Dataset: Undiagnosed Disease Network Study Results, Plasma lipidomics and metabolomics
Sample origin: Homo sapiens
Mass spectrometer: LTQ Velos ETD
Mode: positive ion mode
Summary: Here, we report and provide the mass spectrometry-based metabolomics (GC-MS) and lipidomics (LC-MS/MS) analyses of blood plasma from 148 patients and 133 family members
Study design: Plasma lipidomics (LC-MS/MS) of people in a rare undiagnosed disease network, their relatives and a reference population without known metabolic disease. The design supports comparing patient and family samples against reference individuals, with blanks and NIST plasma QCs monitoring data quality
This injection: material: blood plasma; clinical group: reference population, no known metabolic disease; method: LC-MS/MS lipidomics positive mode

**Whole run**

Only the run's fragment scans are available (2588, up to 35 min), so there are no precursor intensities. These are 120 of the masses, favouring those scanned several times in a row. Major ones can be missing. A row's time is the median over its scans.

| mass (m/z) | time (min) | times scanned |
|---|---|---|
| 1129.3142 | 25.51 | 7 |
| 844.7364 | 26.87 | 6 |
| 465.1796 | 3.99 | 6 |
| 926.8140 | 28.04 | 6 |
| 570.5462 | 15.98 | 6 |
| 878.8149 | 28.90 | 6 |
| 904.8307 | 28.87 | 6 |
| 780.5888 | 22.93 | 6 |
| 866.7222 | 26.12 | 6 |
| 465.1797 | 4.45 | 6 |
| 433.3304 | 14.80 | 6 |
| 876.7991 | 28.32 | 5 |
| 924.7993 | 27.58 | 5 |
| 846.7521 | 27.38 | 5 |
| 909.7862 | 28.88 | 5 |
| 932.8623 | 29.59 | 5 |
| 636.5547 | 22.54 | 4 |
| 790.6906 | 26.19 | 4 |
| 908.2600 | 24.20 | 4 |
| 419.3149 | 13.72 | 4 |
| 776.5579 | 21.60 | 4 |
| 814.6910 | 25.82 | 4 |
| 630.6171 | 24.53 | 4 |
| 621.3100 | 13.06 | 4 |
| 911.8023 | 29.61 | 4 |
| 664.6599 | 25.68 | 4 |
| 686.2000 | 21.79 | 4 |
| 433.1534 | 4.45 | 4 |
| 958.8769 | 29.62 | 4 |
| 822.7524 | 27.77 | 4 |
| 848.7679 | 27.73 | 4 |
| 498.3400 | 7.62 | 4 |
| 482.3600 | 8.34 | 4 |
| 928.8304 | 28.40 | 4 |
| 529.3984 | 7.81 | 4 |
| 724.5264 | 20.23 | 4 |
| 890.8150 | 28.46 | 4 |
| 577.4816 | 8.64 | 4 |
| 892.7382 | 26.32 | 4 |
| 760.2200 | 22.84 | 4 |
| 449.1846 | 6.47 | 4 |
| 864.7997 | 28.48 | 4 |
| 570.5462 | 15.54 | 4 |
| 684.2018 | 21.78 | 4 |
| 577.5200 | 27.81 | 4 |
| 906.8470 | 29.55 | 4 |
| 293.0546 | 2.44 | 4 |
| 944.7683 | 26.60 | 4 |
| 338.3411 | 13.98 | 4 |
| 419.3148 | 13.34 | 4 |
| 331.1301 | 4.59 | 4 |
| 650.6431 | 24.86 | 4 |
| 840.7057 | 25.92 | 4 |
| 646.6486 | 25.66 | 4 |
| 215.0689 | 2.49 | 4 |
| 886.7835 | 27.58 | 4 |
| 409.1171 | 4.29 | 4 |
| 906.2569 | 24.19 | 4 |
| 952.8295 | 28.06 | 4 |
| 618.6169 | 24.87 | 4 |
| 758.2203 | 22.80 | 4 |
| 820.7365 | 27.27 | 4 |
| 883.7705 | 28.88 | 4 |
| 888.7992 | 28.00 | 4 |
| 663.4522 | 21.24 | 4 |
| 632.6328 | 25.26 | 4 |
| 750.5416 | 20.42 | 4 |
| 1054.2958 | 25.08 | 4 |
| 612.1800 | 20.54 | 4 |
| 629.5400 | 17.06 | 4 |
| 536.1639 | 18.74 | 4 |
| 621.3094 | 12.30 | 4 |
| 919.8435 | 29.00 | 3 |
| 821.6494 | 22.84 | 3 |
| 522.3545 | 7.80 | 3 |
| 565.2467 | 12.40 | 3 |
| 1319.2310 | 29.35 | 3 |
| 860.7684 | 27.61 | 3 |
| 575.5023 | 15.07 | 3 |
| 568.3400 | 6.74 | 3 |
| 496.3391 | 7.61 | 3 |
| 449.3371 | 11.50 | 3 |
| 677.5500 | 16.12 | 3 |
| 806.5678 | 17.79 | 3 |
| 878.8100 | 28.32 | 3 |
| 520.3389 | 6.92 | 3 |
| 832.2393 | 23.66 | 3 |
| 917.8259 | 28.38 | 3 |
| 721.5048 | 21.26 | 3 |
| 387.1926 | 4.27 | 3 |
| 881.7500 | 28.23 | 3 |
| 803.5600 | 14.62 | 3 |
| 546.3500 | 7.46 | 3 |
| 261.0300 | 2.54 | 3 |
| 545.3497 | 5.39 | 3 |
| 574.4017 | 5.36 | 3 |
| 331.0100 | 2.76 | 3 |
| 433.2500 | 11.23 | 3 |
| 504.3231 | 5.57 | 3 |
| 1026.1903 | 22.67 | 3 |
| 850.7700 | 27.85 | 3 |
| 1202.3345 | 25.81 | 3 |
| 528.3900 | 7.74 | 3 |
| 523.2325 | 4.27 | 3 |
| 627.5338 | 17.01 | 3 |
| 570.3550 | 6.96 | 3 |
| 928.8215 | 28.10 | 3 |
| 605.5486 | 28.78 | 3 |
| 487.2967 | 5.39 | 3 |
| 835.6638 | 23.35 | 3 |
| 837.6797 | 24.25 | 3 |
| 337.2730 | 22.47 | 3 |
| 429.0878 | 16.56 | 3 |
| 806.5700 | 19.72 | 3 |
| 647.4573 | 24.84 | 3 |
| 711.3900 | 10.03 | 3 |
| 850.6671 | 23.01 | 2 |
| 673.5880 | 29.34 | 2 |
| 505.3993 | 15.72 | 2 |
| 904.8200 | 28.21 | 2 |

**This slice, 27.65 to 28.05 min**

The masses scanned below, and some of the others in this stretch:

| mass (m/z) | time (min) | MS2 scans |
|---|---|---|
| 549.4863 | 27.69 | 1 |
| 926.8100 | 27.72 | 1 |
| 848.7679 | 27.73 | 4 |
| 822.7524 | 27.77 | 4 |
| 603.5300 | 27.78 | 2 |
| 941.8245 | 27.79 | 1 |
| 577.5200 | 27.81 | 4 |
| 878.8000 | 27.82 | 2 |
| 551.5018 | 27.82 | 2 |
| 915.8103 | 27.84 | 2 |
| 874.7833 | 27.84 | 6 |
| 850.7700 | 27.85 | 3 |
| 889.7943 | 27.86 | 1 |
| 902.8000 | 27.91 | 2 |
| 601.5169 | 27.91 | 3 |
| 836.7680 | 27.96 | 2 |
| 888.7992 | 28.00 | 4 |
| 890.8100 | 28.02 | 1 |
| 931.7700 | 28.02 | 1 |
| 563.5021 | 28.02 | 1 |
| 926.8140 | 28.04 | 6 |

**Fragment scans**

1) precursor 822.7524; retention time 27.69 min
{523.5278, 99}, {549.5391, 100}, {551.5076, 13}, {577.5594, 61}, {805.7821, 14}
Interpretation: Ion formula probably C51H100NO6+. A better scan would help confirm this.

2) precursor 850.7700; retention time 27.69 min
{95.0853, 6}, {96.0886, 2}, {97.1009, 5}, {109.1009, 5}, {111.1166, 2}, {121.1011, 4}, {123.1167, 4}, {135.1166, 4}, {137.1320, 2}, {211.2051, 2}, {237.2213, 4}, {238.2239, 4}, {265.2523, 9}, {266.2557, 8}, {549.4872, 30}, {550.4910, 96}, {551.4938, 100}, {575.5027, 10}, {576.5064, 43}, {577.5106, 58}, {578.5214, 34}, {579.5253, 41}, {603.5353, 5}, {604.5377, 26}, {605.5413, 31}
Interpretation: Small ions: 109.1009 C8H13+, 95.0853 C7H11+.

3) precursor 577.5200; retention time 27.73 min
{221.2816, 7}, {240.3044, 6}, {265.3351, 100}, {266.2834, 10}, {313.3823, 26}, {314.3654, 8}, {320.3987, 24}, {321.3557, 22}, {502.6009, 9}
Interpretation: The ion is C37H69O4+. A better scan would help confirm this.

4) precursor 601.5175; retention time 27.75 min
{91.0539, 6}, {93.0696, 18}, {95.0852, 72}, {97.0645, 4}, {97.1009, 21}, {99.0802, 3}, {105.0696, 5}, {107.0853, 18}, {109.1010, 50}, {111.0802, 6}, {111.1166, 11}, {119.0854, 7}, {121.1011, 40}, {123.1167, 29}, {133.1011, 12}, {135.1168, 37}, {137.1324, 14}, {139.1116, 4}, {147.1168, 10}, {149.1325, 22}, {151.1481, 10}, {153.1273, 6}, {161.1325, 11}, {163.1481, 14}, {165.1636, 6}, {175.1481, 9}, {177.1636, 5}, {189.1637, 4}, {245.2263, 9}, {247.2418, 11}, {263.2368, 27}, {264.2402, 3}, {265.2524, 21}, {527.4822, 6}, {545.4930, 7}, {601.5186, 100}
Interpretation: Ion formula probably C39H69O4+.
Annotated peaks: 601.5186 C39H69O4+ (precursor) | 545.4930 C36H65O3+ (C3H4O lost) | 527.4822 C36H63O2+ (C3H6O2 lost) | 265.2524 C18H33O+ | 263.2368 C18H31O+ | 247.2418 C18H31+ | 245.2263 C18H29+ | 189.1637 C14H21+ | 177.1636 C13H21+ | 175.1481 C13H19+ | 165.1636 C12H21+ | 163.1481 C12H19+ | 161.1325 C12H17+ | 153.1273 C10H17O+ | 151.1481 C11H19+ | 149.1325 C11H17+ | 147.1168 C11H15+ | 139.1116 C9H15O+ | 137.1324 C10H17+ | 135.1168 C10H15+ | 133.1011 C10H13+ | 123.1167 C9H15+ | 121.1011 C9H13+ | 119.0854 C9H11+ | 111.1166 C8H15+ | 111.0802 C7H11O+ | 109.1010 C8H13+ | 107.0853 C8H11+ | 105.0696 C8H9+ | 99.0802 C6H11O+ | 97.1009 C7H13+ | 97.0645 C6H9O+ | 95.0852 C7H11+ | 93.0696 C7H9+ | 91.0539 C7H7+

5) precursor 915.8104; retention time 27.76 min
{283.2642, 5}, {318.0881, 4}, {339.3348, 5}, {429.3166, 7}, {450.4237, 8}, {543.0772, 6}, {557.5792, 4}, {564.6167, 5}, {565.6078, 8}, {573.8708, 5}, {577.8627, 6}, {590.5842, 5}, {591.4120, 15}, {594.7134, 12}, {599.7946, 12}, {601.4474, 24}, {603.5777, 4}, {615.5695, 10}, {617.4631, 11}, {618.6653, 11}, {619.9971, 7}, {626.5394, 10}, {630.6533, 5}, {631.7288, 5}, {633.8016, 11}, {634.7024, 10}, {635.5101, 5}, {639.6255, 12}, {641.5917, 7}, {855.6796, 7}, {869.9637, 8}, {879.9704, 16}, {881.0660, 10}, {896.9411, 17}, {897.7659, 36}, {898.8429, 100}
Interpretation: Ion formula probably C57H107N2O6+. Another ion of the same compound would help confirm this. Much of the strong signal is not assigned to this ion.

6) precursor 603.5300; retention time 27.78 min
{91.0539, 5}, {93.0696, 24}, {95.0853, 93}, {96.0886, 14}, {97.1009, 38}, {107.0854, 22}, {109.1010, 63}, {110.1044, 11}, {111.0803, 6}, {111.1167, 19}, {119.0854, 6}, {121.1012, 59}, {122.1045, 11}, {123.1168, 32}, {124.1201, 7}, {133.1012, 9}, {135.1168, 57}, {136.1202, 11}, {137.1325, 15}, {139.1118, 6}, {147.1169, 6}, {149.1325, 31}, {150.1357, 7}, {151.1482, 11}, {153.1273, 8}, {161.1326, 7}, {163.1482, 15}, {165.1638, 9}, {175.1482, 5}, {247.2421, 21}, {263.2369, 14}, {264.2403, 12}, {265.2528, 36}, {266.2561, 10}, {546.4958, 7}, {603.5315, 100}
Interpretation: Formula candidates: C34H71N2O6+, score 0.74. Assuming C34H71N2O6+: fragments: 265.2528 C18H33O+, 263.2369 C18H31O+, 247.2421 C18H31+, 175.1482 C13H19+, 165.1638 C12H21+, 163.1482 C12H19+, 161.1326 C12H17+, 153.1273 C10H17O+, 151.1482 C11H19+, 149.1325 C11H17+, 147.1169 C11H15+, 139.1118 C9H15O+, 137.1325 C10H17+, 135.1168 C10H15+, 133.1012 C10H13+, 123.1168 C9H15+, 121.1012 C9H13+, 119.0854 C9H11+, 111.1167 C8H15+, 111.0803 C7H11O+, 109.1010 C8H13+, 107.0854 C8H11+, 97.1009 C7H13+, 95.0853 C7H11+, 93.0696 C7H9+, 91.0539 C7H7+.

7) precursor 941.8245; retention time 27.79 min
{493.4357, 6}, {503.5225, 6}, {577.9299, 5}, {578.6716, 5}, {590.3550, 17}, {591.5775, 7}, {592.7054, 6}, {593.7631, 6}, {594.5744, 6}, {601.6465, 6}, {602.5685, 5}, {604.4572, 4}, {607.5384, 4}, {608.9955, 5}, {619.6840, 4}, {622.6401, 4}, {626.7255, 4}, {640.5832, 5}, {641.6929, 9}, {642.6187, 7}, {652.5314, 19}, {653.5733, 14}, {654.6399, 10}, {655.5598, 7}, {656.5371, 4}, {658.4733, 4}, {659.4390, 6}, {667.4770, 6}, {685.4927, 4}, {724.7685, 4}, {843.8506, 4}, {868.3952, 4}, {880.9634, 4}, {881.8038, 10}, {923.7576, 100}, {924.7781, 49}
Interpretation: The ion is C59H109N2O6+. Another ion of the same compound would help confirm this.

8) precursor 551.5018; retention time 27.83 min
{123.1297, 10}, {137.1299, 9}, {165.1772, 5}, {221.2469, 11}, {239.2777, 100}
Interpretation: Ion formula probably C35H67O4+.

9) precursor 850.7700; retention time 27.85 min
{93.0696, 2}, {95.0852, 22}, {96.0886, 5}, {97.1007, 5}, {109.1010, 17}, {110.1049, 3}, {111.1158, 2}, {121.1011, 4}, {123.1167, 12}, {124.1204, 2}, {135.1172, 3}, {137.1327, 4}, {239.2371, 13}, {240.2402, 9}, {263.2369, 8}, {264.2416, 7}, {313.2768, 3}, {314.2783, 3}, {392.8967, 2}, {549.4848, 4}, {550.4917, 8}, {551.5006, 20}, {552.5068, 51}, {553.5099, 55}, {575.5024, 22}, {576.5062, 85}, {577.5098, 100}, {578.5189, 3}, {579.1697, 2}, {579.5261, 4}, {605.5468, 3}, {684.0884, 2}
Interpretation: Small ions: 123.1167 C9H15+, 109.1010 C8H13+, 95.0852 C7H11+.

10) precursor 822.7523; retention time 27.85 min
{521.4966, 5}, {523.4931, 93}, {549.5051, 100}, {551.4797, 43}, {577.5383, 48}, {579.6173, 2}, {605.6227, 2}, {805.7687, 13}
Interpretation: Ion formula probably C51H100NO6+. A better scan would help confirm this.

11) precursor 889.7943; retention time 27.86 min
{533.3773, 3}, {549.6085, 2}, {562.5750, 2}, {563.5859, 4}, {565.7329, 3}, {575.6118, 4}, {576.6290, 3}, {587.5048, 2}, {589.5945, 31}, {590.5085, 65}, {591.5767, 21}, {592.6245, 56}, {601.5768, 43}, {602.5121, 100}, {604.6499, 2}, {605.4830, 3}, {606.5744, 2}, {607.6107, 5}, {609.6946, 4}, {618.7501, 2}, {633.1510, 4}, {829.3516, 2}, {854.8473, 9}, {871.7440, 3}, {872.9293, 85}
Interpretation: Ion formula probably C55H105N2O6+. Another ion of the same compound would help confirm this.

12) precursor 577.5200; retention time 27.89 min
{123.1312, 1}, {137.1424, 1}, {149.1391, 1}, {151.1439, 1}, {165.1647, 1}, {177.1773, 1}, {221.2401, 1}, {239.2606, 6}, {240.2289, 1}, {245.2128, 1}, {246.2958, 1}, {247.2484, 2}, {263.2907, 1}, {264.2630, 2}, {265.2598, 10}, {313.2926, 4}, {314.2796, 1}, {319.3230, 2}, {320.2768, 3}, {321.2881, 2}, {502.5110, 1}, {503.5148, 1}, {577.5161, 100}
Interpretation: The ion is C37H69O4+. A better scan would help confirm this.

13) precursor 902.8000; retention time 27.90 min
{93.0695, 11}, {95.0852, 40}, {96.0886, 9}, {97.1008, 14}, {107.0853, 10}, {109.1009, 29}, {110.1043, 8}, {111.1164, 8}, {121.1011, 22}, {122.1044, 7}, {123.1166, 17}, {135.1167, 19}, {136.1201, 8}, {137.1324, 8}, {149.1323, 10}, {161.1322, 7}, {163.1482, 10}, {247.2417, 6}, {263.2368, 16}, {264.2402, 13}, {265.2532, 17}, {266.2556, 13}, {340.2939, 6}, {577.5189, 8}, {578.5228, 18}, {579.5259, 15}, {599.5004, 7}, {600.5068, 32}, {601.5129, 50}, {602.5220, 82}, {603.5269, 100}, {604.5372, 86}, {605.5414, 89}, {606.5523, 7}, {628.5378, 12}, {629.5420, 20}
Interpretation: Small ions: 163.1482 C12H19+, 161.1322 C12H17+, 149.1323 C11H17+, 137.1324 C10H17+, 135.1167 C10H15+, 123.1166 C9H15+, 121.1011 C9H13+, 111.1164 C8H15+, 109.1009 C8H13+, 107.0853 C8H11+, 97.1008 C7H13+, 95.0852 C7H11+, 93.0695 C7H9+.

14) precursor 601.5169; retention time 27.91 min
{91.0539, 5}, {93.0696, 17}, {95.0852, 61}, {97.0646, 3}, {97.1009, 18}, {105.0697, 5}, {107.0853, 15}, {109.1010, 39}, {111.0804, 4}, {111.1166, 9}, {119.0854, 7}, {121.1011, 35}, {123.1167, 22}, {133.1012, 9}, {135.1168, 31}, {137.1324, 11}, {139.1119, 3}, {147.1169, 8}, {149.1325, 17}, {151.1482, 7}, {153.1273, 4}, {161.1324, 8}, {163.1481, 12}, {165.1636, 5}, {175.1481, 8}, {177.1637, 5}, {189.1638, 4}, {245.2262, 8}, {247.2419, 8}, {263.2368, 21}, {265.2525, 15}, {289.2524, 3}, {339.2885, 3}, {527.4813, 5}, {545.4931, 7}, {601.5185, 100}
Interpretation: Likely formula C39H70O5 ([M+H-H2O]+, ion C39H69O4+).
Annotated peaks: 601.5185 C39H69O4+ (precursor) | 545.4931 C36H65O3+ (C3H4O lost) | 527.4813 C36H63O2+ (C3H6O2 lost) | 339.2885 C21H39O3+ | 289.2524 C20H33O+ | 265.2525 C18H33O+ | 263.2368 C18H31O+ | 247.2419 C18H31+ | 245.2262 C18H29+ | 189.1638 C14H21+ | 177.1637 C13H21+ | 175.1481 C13H19+ | 165.1636 C12H21+ | 163.1481 C12H19+ | 161.1324 C12H17+ | 153.1273 C10H17O+ | 151.1482 C11H19+ | 149.1325 C11H17+ | 147.1169 C11H15+ | 139.1119 C9H15O+ | 137.1324 C10H17+ | 135.1168 C10H15+ | 133.1012 C10H13+ | 123.1167 C9H15+ | 121.1011 C9H13+ | 119.0854 C9H11+ | 111.1166 C8H15+ | 111.0804 C7H11O+ | 109.1010 C8H13+ | 107.0853 C8H11+ | 105.0697 C8H9+ | 97.1009 C7H13+ | 97.0646 C6H9O+ | 95.0852 C7H11+ | 93.0696 C7H9+ | 91.0539 C7H7+

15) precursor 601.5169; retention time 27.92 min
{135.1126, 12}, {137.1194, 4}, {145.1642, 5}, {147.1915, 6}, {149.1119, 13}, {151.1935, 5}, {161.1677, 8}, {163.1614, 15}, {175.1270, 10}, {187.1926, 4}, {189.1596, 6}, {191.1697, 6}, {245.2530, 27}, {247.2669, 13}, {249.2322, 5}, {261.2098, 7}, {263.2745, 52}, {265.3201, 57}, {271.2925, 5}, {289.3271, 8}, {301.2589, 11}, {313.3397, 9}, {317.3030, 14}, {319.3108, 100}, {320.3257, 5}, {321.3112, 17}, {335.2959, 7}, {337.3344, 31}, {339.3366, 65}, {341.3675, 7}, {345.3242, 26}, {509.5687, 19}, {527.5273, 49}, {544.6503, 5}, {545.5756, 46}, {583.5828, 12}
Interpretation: Ion formula probably C39H69O4+. A better scan would help confirm this.

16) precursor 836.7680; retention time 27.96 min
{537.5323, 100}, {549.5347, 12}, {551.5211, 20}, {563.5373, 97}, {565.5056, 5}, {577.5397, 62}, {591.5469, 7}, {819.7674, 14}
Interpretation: Ion formula probably C52H102NO6+. A better scan would help confirm this.

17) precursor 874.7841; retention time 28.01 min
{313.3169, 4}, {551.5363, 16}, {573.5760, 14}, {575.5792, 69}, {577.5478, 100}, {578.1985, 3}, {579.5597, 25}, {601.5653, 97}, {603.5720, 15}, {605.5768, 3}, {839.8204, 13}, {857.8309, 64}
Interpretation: The ion is C55H104NO6+. A better scan would help confirm this.

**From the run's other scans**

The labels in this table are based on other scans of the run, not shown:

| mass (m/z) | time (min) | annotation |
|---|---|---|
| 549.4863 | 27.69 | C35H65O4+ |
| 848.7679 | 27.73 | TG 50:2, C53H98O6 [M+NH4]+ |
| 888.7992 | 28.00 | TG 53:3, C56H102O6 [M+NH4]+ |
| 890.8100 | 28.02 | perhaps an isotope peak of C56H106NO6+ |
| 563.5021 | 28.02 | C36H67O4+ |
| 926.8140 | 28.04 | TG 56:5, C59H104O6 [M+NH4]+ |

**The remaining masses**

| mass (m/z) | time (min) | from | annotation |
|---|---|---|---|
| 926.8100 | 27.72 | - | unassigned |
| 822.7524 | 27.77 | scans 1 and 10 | tentatively C51H100NO6+ |
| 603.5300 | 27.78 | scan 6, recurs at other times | unassigned (perhaps background, or a peak's tail) |
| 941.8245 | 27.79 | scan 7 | probably C59H109N2O6+ |
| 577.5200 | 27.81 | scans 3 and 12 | probably C37H69O4+ |
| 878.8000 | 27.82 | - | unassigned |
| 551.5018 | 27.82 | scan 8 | tentatively C35H67O4+ |
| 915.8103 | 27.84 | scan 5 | tentatively C57H107N2O6+ (the spectrum may be mixed) |
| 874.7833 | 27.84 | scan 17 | probably C55H104NO6+ |
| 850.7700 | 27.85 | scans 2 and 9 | unassigned |
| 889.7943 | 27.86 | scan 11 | tentatively C55H105N2O6+ |
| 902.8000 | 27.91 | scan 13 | unassigned |
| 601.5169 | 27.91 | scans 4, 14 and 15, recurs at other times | probably C39H70O5 [M+H-H2O]+ (perhaps background, or a peak's tail) |
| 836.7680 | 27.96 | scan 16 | tentatively C52H102NO6+ |
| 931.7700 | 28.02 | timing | probably [M+Na]+ of the molecule that gives 926.8140 (TG 56:5) |

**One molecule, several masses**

- At 28.04 min, 2 masses probably come from one molecule, TG 56:5 (C59H104O6): 926.8140 [M+NH4]+ and 931.7700 [M+Na]+.